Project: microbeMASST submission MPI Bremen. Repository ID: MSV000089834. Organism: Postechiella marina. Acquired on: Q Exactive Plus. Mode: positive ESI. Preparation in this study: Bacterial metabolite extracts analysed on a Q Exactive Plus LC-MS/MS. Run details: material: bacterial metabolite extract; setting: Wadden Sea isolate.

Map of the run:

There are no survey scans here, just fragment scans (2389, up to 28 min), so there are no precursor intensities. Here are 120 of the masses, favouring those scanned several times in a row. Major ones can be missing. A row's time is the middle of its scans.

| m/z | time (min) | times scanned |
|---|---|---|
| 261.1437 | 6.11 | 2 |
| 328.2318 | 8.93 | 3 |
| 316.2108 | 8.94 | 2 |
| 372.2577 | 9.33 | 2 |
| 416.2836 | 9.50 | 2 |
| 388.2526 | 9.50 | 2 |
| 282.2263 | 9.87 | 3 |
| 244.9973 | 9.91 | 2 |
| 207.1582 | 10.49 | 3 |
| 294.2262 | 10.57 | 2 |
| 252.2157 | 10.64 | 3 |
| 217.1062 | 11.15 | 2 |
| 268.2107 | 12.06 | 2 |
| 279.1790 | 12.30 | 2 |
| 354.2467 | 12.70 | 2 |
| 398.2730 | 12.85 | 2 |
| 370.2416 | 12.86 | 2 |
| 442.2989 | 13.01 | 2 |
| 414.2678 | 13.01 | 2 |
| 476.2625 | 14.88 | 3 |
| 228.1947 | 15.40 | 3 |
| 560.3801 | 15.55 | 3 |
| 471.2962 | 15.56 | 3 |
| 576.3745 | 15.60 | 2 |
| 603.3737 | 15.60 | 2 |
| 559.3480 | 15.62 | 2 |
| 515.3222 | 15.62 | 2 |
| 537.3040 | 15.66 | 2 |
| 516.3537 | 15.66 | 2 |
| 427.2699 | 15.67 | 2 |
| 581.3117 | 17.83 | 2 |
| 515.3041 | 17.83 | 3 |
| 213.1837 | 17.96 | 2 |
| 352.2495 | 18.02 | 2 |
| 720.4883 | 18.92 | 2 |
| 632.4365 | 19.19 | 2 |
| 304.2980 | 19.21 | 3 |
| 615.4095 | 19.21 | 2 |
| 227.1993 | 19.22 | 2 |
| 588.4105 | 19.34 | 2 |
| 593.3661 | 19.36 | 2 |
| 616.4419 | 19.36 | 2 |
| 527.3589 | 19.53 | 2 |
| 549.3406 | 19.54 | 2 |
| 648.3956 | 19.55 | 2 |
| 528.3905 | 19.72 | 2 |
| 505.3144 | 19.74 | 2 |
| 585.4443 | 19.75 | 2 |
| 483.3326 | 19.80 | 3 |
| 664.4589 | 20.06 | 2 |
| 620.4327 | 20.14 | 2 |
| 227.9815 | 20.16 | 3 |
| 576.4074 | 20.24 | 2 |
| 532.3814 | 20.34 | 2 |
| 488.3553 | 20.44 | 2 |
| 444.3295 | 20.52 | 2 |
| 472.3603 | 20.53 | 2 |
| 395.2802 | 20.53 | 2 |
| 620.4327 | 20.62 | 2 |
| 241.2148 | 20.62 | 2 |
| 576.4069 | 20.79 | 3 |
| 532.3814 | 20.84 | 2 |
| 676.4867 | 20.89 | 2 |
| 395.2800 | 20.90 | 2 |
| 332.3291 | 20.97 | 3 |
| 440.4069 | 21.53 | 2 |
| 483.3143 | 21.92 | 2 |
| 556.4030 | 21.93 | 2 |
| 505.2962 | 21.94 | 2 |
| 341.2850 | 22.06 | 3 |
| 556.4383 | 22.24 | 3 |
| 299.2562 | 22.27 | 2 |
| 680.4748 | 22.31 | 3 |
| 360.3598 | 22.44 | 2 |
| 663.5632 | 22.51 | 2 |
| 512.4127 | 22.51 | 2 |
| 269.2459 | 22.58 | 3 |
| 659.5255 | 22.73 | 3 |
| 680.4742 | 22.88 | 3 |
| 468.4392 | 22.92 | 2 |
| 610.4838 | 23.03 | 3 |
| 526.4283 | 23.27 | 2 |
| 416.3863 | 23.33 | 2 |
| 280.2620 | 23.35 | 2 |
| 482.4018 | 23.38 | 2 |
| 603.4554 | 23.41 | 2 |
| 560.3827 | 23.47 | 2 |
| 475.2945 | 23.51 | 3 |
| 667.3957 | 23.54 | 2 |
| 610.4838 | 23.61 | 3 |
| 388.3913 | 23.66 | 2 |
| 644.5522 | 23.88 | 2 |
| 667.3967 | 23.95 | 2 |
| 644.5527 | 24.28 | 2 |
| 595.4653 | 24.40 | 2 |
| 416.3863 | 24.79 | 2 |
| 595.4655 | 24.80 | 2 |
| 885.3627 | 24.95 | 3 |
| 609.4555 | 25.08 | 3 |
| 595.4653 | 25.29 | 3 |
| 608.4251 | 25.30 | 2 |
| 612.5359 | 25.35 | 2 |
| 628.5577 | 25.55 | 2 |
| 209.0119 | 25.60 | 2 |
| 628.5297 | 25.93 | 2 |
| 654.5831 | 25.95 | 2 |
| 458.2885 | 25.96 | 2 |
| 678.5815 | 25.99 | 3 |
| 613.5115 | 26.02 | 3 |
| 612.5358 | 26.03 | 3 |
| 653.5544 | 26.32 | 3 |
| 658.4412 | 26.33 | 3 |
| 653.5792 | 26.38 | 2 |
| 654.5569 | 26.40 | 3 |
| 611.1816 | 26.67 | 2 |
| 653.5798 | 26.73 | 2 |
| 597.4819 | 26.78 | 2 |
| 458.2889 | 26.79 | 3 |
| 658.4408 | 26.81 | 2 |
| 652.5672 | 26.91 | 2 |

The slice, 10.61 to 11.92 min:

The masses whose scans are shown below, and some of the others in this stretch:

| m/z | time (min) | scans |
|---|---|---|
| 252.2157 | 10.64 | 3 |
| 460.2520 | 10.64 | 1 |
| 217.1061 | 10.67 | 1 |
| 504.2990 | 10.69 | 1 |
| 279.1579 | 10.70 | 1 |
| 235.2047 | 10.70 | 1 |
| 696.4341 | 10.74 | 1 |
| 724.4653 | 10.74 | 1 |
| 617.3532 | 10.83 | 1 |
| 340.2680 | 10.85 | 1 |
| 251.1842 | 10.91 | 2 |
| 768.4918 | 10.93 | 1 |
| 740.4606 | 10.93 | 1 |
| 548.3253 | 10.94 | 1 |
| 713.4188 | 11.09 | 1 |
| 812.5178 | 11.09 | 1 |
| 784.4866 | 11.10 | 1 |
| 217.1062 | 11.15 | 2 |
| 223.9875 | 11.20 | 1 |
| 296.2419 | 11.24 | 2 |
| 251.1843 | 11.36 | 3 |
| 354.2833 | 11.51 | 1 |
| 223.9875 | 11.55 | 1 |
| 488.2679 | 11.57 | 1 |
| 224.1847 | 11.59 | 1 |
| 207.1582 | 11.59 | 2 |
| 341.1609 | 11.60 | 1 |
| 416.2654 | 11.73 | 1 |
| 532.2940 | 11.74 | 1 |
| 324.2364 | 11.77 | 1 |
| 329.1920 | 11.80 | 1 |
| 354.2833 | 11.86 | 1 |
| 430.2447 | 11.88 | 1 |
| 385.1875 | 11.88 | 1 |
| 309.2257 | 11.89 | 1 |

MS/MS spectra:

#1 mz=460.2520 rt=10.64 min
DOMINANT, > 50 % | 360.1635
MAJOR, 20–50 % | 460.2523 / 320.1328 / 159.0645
Ion formula probably C22H38NO9+. This scan alone may not settle the call.
Chance of each structure for C22H37NO9 [M+H]+: 0.11 COC(=O)CCC(=O)OCCOC(=O)CCC(=O)OCCN1C(C)(C)CC(O)CC1(C)C (in silico); 0.89 something else
Fragment ions: 460.2523 C22H38NO9+ precursor; 360.1635 C16H26NO8+; 320.1328 C13H22NO8+; 159.0645 C7H11O4+

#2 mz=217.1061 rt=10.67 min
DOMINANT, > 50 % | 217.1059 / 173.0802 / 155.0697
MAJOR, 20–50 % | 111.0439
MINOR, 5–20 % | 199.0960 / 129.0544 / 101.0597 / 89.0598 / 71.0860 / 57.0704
[M+H]+ of C10H16O5; best candidate, uncertain: Lactone G (AA-DEG), O=C1CCCCC(=O)OCCOCCO1.
Chance of each structure for C10H16O5 [M+H]+: 0.61 Lactone G (AA-DEG), O=C1CCCCC(=O)OCCOCCO1; 0.39 something else
Fragment ions: 217.1059 C10H17O5+ precursor; 199.0960 C10H15O4+; 173.0802 C8H13O4+; 155.0697 C8H11O3+; 129.0544 C6H9O3+; 111.0439 C6H7O2+; 101.0597 C5H9O2+; 89.0598 C4H9O2+; 71.0860 C5H11+; 57.0704 C4H9+

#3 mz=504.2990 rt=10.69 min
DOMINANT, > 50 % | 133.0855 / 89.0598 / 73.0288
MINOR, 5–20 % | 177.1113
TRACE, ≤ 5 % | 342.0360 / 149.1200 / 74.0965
Likely formula C21H42O12 ([M+NH4]+, ion C21H46NO12+). Likely class: Carboxylic acids and derivatives.
Fragment ions: 177.1113 C8H17O4+; 133.0855 C6H13O3+; 89.0598 C4H9O2+; 73.0288 C3H5O2+

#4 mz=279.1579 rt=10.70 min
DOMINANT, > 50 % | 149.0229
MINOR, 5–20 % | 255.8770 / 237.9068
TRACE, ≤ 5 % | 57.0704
Tentatively Dibutyl phthalate, CCCCOC(=O)c1ccccc1C(=O)OCCCC or a related isomer (C16H22O4, [M+H]+).
Fragment ions: 149.0229 C8H5O3+; 57.0704 C4H9+

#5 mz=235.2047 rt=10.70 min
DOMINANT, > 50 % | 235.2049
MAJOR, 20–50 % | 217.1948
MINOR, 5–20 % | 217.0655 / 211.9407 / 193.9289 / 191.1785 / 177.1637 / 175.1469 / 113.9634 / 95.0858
Composition C16H27O+; not identified further.
Chance of each structure for C16H26O [M+H]+: 0.13 CCCC1OC2CCCCC2C2=CCCCC21; 0.08 4-(2,2,4,6,6-pentamethylcyclohex-3-en-1-yl)pent-3-en-2-one, CC(=O)C=C(C)C1C(C)(C)C=C(C)CC1(C)C; 0.08 CC(C)C1OC2CCCCC2C2=CCCCC21; 0.71 something else
Fragment ions: 235.2049 C16H27O+ precursor; 217.1948 C16H25+; 191.1785 C14H23+; 177.1637 C13H21+; 175.1469 C13H19+; 95.0858 C7H11+

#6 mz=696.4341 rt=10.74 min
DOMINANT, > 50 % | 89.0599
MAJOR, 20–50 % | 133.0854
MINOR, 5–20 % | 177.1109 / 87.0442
Likely HO-PEG15-OH, OCCOCCOCCOCCOCCOCCOCCOCCOCCOCCOCCOCCOCCOCCOCCO (C30H62O16, [M+NH4]+). Likely class: Organooxygen compounds.
Chance of each structure for C30H62O16 [M+NH4]+: 0.89 HO-PEG15-OH, OCCOCCOCCOCCOCCOCCOCCOCCOCCOCCOCCOCCOCCOCCOCCO; 0.11 something else
Fragment ions: 177.1109 C8H17O4+; 133.0854 C6H13O3+; 89.0599 C4H9O2+; 87.0442 C4H7O2+

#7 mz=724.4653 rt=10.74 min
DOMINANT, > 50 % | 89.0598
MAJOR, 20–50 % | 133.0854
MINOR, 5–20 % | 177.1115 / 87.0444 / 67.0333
Ion formula probably C32H70NO16+.
Chance of each structure for C32H66O16 [M+NH4]+: 0.11 OCCOCCOCCOCCOCCOCCOCCOCCCCOCCOCCOCCOCCOCCOCCOCCO (in silico); 0.04 CCOCCOCCOCCOCCOCCOCCOCCOCCOCCOCCOCCOCCOCCOCCOCCO; 0.85 something else
Fragment ions: 177.1115 C8H17O4+; 133.0854 C6H13O3+; 89.0598 C4H9O2+; 87.0444 C4H7O2+

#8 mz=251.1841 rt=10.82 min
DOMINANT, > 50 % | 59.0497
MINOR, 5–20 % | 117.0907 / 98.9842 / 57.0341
[M+H]+ of C12H26O5; best candidate, uncertain: Tetrapropylene glycol, CC(O)COC(C)COC(C)COC(C)CO.
Chance of each structure for C12H26O5 [M+H]+: 0.53 Tetrapropylene glycol, CC(O)COC(C)COC(C)COC(C)CO; 0.07 CC(O)COCC(C)OC(C)COCC(C)O; 0.06 1-[2-[2-(2-hydroxypropoxy)propoxy]propoxy]propan-2-ol, CC(O)COCC(C)OCC(C)OCC(C)O; 0.04 3-[3-[3-(3-hydroxypropoxy)propoxy]propoxy]propan-1-ol, OCCCOCCCOCCCOCCCO; 0.30 something else
Fragment ions: 117.0907 C6H13O2+; 59.0497 C3H7O+; 57.0341 C3H5O+

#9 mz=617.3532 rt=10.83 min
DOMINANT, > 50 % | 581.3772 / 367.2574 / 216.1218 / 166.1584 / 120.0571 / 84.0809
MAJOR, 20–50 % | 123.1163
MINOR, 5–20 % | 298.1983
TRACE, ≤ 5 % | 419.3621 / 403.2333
Neutral losses: HCl to 581.3772. Small ions: 166.1584 C11H20N+, 123.1163 C9H15+, 84.0809 C5H10N+. No confident formula. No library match.

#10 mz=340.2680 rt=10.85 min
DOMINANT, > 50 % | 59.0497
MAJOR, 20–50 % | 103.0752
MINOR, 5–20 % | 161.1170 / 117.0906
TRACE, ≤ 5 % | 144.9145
Likely formula C16H34O6 ([M+NH4]+, ion C16H38NO6+).
Fragment ions: 161.1170 C8H17O3+; 117.0906 C6H13O2+; 103.0752 C5H11O2+; 59.0497 C3H7O+

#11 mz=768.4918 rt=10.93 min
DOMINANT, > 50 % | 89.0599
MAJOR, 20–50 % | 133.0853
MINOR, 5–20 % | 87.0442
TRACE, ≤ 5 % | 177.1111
Likely formula C34H70O17 ([M+NH4]+, ion C34H74NO17+). Likely class: Organooxygen compounds.
Chance of each structure for C34H70O17 [M+NH4]+: 0.14 CCOCCOCCOCCOCCOCCOCCOCCOCCOCCOCCOCCOCCOCCOCCOCCOCCO (in silico); 0.86 something else
Fragment ions: 177.1111 C8H17O4+; 133.0853 C6H13O3+; 89.0599 C4H9O2+; 87.0442 C4H7O2+

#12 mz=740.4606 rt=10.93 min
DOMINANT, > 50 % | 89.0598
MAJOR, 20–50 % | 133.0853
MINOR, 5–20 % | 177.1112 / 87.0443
Likely HO-PEG16-OH, OCCOCCOCCOCCOCCOCCOCCOCCOCCOCCOCCOCCOCCOCCOCCOCCO (C32H66O17, [M+NH4]+).
Chance of each structure for C32H66O17 [M+NH4]+: 0.84 HO-PEG16-OH, OCCOCCOCCOCCOCCOCCOCCOCCOCCOCCOCCOCCOCCOCCOCCOCCO; 0.16 something else
Fragment ions: 177.1112 C8H17O4+; 133.0853 C6H13O3+; 89.0598 C4H9O2+; 87.0443 C4H7O2+

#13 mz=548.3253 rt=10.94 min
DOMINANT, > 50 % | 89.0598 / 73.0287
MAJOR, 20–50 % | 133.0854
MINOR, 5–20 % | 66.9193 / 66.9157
Likely formula C23H46O13 ([M+NH4]+, ion C23H50NO13+).
Chance of each structure for C23H46O13 [M+NH4]+: 0.20 O=COCCOCCOCCOCCOCCOCCOCCOCCOCCOCCOCCO (in silico); 0.80 something else
Fragment ions: 133.0854 C6H13O3+; 89.0598 C4H9O2+; 73.0287 C3H5O2+

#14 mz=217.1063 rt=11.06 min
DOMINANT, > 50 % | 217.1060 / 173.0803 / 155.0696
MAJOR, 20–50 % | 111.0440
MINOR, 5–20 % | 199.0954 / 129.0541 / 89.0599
[M+H]+ of C10H16O5; best candidate, uncertain: Lactone G (AA-DEG), O=C1CCCCC(=O)OCCOCCO1. This scan alone may not settle the call.
Chance of each structure for C10H16O5 [M+H]+: 0.57 Lactone G (AA-DEG), O=C1CCCCC(=O)OCCOCCO1; 0.43 something else
Fragment ions: 217.1060 C10H17O5+ precursor; 199.0954 C10H15O4+; 173.0803 C8H13O4+; 155.0696 C8H11O3+; 129.0541 C6H9O3+; 111.0440 C6H7O2+; 89.0599 C4H9O2+

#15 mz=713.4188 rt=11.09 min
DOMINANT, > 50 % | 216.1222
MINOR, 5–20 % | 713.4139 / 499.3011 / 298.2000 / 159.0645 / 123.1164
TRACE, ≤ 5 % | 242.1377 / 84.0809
Ion formula probably C36H61N2O12+.
Fragment ions: 713.4139 C36H61N2O12+ precursor; 499.3011 C25H43N2O8+; 298.2000 C16H28NO4+; 242.1377 C12H20NO4+; 216.1222 C10H18NO4+; 159.0645 C7H11O4+; 123.1164 C9H15+; 84.0809 C5H10N+

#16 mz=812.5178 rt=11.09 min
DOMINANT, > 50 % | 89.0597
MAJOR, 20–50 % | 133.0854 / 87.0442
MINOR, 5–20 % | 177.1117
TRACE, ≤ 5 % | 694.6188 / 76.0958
Likely formula C36H74O18 ([M+NH4]+, ion C36H78NO18+). This scan alone may not settle the call.
Chance of each structure for C36H74O18 [M+NH4]+: 0.29 CCC(COCCOCCOCCOCCOCCO)(COCCOCCOCCOCCOCCO)COCCOCCOCCOCCOCCO; 0.04 CCC(COCCOCCOCCOCCO)(COCCOCCOCCOCCO)COCCOCCOCCOCCOCCOCCOCCO (in silico); 0.03 CCC(CO)(COCCOCCOCCOCCOCCOCCOCCO)COCCOCCOCCOCCOCCOCCOCCOCCO (in silico); 0.64 something else
Fragment ions: 177.1117 C8H17O4+; 133.0854 C6H13O3+; 89.0597 C4H9O2+; 87.0442 C4H7O2+

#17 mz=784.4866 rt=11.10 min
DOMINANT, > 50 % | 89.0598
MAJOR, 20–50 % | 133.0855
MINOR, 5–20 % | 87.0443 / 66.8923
Likely HO-PEG17-OH, OCCOCCOCCOCCOCCOCCOCCOCCOCCOCCOCCOCCOCCOCCOCCOCCOCCO (C34H70O18, [M+NH4]+).
Chance of each structure for C34H70O18 [M+NH4]+: 0.85 HO-PEG17-OH, OCCOCCOCCOCCOCCOCCOCCOCCOCCOCCOCCOCCOCCOCCOCCOCCOCCO; 0.15 something else
Fragment ions: 133.0855 C6H13O3+; 89.0598 C4H9O2+; 87.0443 C4H7O2+

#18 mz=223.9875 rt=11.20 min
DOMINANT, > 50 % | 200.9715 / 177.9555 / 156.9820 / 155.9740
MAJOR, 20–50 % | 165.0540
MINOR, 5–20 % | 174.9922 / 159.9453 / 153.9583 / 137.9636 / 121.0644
Reads as inorganic or metal-containing ion.

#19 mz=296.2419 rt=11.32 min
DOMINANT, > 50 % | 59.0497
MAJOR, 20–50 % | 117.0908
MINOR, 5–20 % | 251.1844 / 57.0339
Likely formula C14H30O5 ([M+NH4]+, ion C14H34NO5+).
Chance of each structure for C14H30O5 [M+NH4]+: 0.27 CCOCC(C)OCC(C)OCC(C)OCC(C)O; 0.08 2-[2-[2-(2-ethoxypropoxy)propoxy]propoxy]propan-1-ol, CCOC(C)COC(C)COC(C)COC(C)CO; 0.03 CCOCCCOCCCOCCCOCCCO (in silico); 0.62 something else
Fragment ions: 251.1844 C12H27O5+; 117.0908 C6H13O2+; 59.0497 C3H7O+; 57.0339 C3H5O+

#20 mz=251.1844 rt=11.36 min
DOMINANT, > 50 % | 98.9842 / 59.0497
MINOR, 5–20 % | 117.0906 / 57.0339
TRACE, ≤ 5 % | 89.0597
Tentatively Tetrapropylene glycol, CC(O)COC(C)COC(C)COC(C)CO or a related isomer (C12H26O5, [M+H]+). Likely class: Organooxygen compounds.
Chance of each structure for C12H26O5 [M+H]+: 0.41 Tetrapropylene glycol, CC(O)COC(C)COC(C)COC(C)CO; 0.10 3-[3-[3-(3-hydroxypropoxy)propoxy]propoxy]propan-1-ol, OCCCOCCCOCCCOCCCO; 0.06 CC(O)COCC(C)OC(C)COCC(C)O; 0.06 CC(O)COC(C)COCC(C)OCC(C)O; 0.06 1-[2-[2-(2-hydroxypropoxy)propoxy]propoxy]propan-2-ol, CC(O)COCC(C)OCC(C)OCC(C)O; 0.31 something else
Fragment ions: 117.0906 C6H13O2+; 89.0597 C4H9O2+; 59.0497 C3H7O+; 57.0339 C3H5O+

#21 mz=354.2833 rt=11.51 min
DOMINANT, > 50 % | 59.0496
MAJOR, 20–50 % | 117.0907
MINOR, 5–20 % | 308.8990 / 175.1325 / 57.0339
Likely formula C17H36O6 ([M+NH4]+, ion C17H40NO6+).
Chance of each structure for C17H36O6 [M+NH4]+: 0.46 CCOCC(C)OCC(C)OCC(C)OCC(C)OCC(C)O; 0.29 CCOC(C)COC(C)COC(C)COC(C)COC(C)CO; 0.25 something else
Fragment ions: 175.1325 C9H19O3+; 117.0907 C6H13O2+; 59.0496 C3H7O+; 57.0339 C3H5O+

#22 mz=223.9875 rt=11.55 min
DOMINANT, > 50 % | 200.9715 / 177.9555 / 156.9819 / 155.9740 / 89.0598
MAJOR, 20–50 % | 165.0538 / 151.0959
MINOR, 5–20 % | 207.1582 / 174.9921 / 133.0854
Reads as inorganic or metal-containing ion.

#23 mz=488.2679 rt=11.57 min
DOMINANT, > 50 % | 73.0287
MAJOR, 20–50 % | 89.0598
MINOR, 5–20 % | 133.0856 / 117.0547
Ion formula probably C20H42NO12+.
Chance of each structure for C20H38O12 [M+NH4]+: 0.12 O=COCCOCCOCCOCCOCCOCCOCCOCCOCCOC=O (in silico); 0.07 O=C(O)CCOCCOCCOCCOCCOCCOCCOCCOCCC(=O)O; 0.81 something else
Fragment ions: 133.0856 C6H13O3+; 117.0547 C5H9O3+; 89.0598 C4H9O2+; 73.0287 C3H5O2+

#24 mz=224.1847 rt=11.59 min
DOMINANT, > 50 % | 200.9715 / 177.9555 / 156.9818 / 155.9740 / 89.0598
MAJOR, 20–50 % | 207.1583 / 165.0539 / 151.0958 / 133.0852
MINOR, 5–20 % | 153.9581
Composition C10H26NO4+; not identified further. Much of the strong signal is not assigned to this ion.

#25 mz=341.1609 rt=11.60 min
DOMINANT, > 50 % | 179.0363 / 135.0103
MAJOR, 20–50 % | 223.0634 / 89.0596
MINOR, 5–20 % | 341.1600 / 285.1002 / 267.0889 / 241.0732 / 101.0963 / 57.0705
Ion formula probably C14H29O7S+.
Fragment ions: 341.1600 C14H29O7S+ precursor; 285.1002 C10H21O7S+; 267.0889 C10H19O6S+; 241.0732 C8H17O6S+; 223.0634 C8H15O5S+; 179.0363 C6H11O4S+; 135.0103 C4H7O3S+; 101.0963 C6H13O+; 89.0596 C4H9O2+; 57.0705 C4H9+

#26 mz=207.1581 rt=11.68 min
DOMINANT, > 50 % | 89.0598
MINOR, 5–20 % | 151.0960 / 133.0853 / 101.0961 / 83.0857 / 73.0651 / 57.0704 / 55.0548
Best structure, with high confidence: Triethylene glycol monobutyl ether, CCCCOCCOCCOCCO (C10H22O4, [M+H]+).
Chance of each structure for C10H22O4 [M+H]+: 0.95 Triethylene glycol monobutyl ether, CCCCOCCOCCOCCO; 0.05 something else
Fragment ions: 151.0960 C6H15O4+; 133.0853 C6H13O3+; 101.0961 C6H13O+; 89.0598 C4H9O2+; 83.0857 C6H11+; 73.0651 C4H9O+; 57.0704 C4H9+; 55.0548 C4H7+

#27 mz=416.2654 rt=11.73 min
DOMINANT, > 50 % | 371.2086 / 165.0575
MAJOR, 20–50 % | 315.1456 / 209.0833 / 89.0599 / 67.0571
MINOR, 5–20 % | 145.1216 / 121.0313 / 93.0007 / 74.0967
Likely formula C18H38O7S ([M+NH4]+, ion C18H42NO7S+).
Chance of each structure for C18H38O7S [M+NH4]+: 0.22 CCCCCCOCCOCCOCCOCCOCCS(=O)(=O)CC (in silico); 0.78 something else
Fragment ions: 371.2086 C16H35O7S+; 315.1456 C12H27O7S+; 209.0833 C8H17O4S+; 165.0575 C6H13O3S+; 145.1216 C8H17O2+; 121.0313 C4H9O2S+; 93.0007 C2H5O2S+; 89.0599 C4H9O2+

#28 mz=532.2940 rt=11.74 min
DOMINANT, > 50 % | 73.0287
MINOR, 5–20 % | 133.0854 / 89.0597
Likely formula C22H42O13 ([M+NH4]+, ion C22H46NO13+).
Chance of each structure for C22H42O13 [M+NH4]+: 0.18 O=C(O)CCOCCOCCOCCOCCOCCOCCOCCOCCOCCC(=O)O; 0.09 O=COCCOCCOCCOCCOCCOCCOCCOCCOCCOCCOC=O (in silico); 0.03 O=CC(=O)OCCOCCOCCOCCOCCOCCOCCOCCOCCOCCO (in silico); 0.70 something else
Fragment ions: 133.0854 C6H13O3+; 89.0597 C4H9O2+; 73.0287 C3H5O2+

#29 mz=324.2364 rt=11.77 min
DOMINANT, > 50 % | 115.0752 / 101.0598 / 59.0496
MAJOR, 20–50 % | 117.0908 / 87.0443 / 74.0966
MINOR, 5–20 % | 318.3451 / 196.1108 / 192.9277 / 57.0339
Ion formula probably C15H34NO6+.
Fragment ions: 117.0908 C6H13O2+; 115.0752 C6H11O2+; 101.0598 C5H9O2+; 87.0443 C4H7O2+; 59.0496 C3H7O+; 57.0339 C3H5O+

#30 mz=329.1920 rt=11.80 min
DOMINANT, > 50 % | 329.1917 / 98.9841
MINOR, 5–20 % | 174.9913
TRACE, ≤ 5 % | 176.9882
Ion formula probably C15H30NaO6+. This ion alone may not settle the call.

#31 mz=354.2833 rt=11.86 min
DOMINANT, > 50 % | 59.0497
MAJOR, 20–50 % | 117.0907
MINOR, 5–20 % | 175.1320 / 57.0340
Likely formula C17H36O6 ([M+NH4]+, ion C17H40NO6+).
Chance of each structure for C17H36O6 [M+NH4]+: 0.46 CCOCC(C)OCC(C)OCC(C)OCC(C)OCC(C)O; 0.29 CCOC(C)COC(C)COC(C)COC(C)COC(C)CO; 0.25 something else
Fragment ions: 175.1320 C9H19O3+; 117.0907 C6H13O2+; 59.0497 C3H7O+; 57.0340 C3H5O+

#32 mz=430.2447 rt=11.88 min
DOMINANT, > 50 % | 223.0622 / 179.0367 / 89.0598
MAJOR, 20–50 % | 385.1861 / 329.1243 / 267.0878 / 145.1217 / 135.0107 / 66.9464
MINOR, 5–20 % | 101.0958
Small ions: 89.0598 C4H9O2+. No confident formula. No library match.

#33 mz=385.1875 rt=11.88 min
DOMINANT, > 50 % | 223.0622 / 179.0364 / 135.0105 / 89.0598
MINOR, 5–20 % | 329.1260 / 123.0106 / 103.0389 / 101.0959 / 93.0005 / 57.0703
Neutral losses: C4H8 to 329.1260. Small ions: 103.0389 C4H7O3+, 89.0598 C4H9O2+, 57.0703 C4H9+. Candidate ion formulas, none certain: C16H33O8S+, score 0.13. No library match.

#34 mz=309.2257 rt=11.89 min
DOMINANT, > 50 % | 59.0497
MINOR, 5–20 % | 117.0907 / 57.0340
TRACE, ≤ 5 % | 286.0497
Likely formula C15H32O6 ([M+H]+, ion C15H33O6+).
Chance of each structure for C15H32O6 [M+H]+: 0.28 PPG (5), CC(O)COC(C)COC(C)COC(C)COC(C)CO; 0.08 CC(O)COCC(C)OC(C)COCC(C)OC(C)CO; 0.04 CC(O)COC(C)COCC(C)OCC(C)OCC(C)O; 0.03 OCCCOCCCOCCCOCCCOCCCO; 0.57 something else
Fragment ions: 117.0907 C6H13O2+; 59.0497 C3H7O+; 57.0340 C3H5O+

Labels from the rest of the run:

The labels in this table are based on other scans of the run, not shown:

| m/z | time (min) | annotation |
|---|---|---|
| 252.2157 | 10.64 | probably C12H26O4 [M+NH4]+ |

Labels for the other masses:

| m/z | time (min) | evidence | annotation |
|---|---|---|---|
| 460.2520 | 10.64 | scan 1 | tentatively C22H38NO9+ |
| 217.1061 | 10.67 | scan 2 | tentatively Lactone G (AA-DEG), C10H16O5 [M+H]+, usually a lab contaminant |
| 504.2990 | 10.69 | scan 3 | probably C21H42O12 [M+NH4]+ |
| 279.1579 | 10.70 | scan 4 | tentatively Dibutyl phthalate or an isomer, C16H22O4 [M+H]+, usually a lab contaminant |
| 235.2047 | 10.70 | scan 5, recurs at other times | C16H27O+ (perhaps background, or a peak's tail) |
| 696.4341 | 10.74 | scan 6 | likely HO-PEG15-OH, C30H62O16 [M+NH4]+, usually a lab contaminant |
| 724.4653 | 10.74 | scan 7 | tentatively C32H70NO16+, in a PEG-type series, so probably a contaminant |
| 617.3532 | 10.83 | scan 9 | unknown |
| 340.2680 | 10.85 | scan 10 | probably C16H34O6 [M+NH4]+ |
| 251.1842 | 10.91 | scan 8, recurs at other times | tentatively Tetrapropylene glycol, C12H26O5 [M+H]+, usually a lab contaminant (perhaps background, or a peak's tail) |
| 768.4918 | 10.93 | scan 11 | probably C34H70O17 [M+NH4]+, in a PEG-type series, so probably a contaminant |
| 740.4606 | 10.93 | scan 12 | likely HO-PEG16-OH, C32H66O17 [M+NH4]+, usually a lab contaminant |
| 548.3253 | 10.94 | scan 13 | probably C23H46O13 [M+NH4]+ |
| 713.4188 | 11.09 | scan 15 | tentatively C36H61N2O12+ |
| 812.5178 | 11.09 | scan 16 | probably C36H74O18 [M+NH4]+, in a PEG-type series, so probably a contaminant |
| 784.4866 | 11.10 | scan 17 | likely HO-PEG17-OH, C34H70O18 [M+NH4]+, usually a lab contaminant |
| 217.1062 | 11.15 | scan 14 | tentatively Lactone G (AA-DEG), C10H16O5 [M+H]+, usually a lab contaminant |
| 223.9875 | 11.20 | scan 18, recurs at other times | probably an inorganic or metal-containing ion (perhaps background, or a peak's tail) |
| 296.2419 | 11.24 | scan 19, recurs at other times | probably C14H30O5 [M+NH4]+ (perhaps background, or a peak's tail) |
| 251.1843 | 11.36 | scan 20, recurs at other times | tentatively Tetrapropylene glycol or an isomer, C12H26O5 [M+H]+, usually a lab contaminant (perhaps background, or a peak's tail) |
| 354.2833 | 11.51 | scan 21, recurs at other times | probably C17H36O6 [M+NH4]+ (perhaps background, or a peak's tail) |
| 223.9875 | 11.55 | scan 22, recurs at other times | probably an inorganic or metal-containing ion (perhaps background, or a peak's tail) |
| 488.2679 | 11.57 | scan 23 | tentatively C20H42NO12+ |
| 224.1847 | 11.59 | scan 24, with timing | probably [M+NH4]+ of the molecule that gives 207.1582 (Triethylene glycol monobutyl ether), usually a lab contaminant |
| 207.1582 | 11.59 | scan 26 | Triethylene glycol monobutyl ether, C10H22O4 [M+H]+, usually a lab contaminant |
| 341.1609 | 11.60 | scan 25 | tentatively C14H29O7S+ |
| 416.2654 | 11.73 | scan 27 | probably C18H38O7S [M+NH4]+ |
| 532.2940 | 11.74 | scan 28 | probably C22H42O13 [M+NH4]+ |
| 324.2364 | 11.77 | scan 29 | tentatively C15H34NO6+ |
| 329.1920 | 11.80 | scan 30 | tentatively C15H30NaO6+ |
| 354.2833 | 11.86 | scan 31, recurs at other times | probably C17H36O6 [M+NH4]+ (perhaps background, or a peak's tail) |
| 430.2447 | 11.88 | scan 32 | unknown |
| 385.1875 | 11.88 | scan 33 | unknown |
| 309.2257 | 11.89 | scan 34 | probably C15H32O6 [M+H]+ |

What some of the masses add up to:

- At 11.59 min, 2 masses probably come from one molecule, Triethylene glycol monobutyl ether (C10H22O4), usually a lab contaminant: 207.1582 [M+H]+ and 224.1847 [M+NH4]+.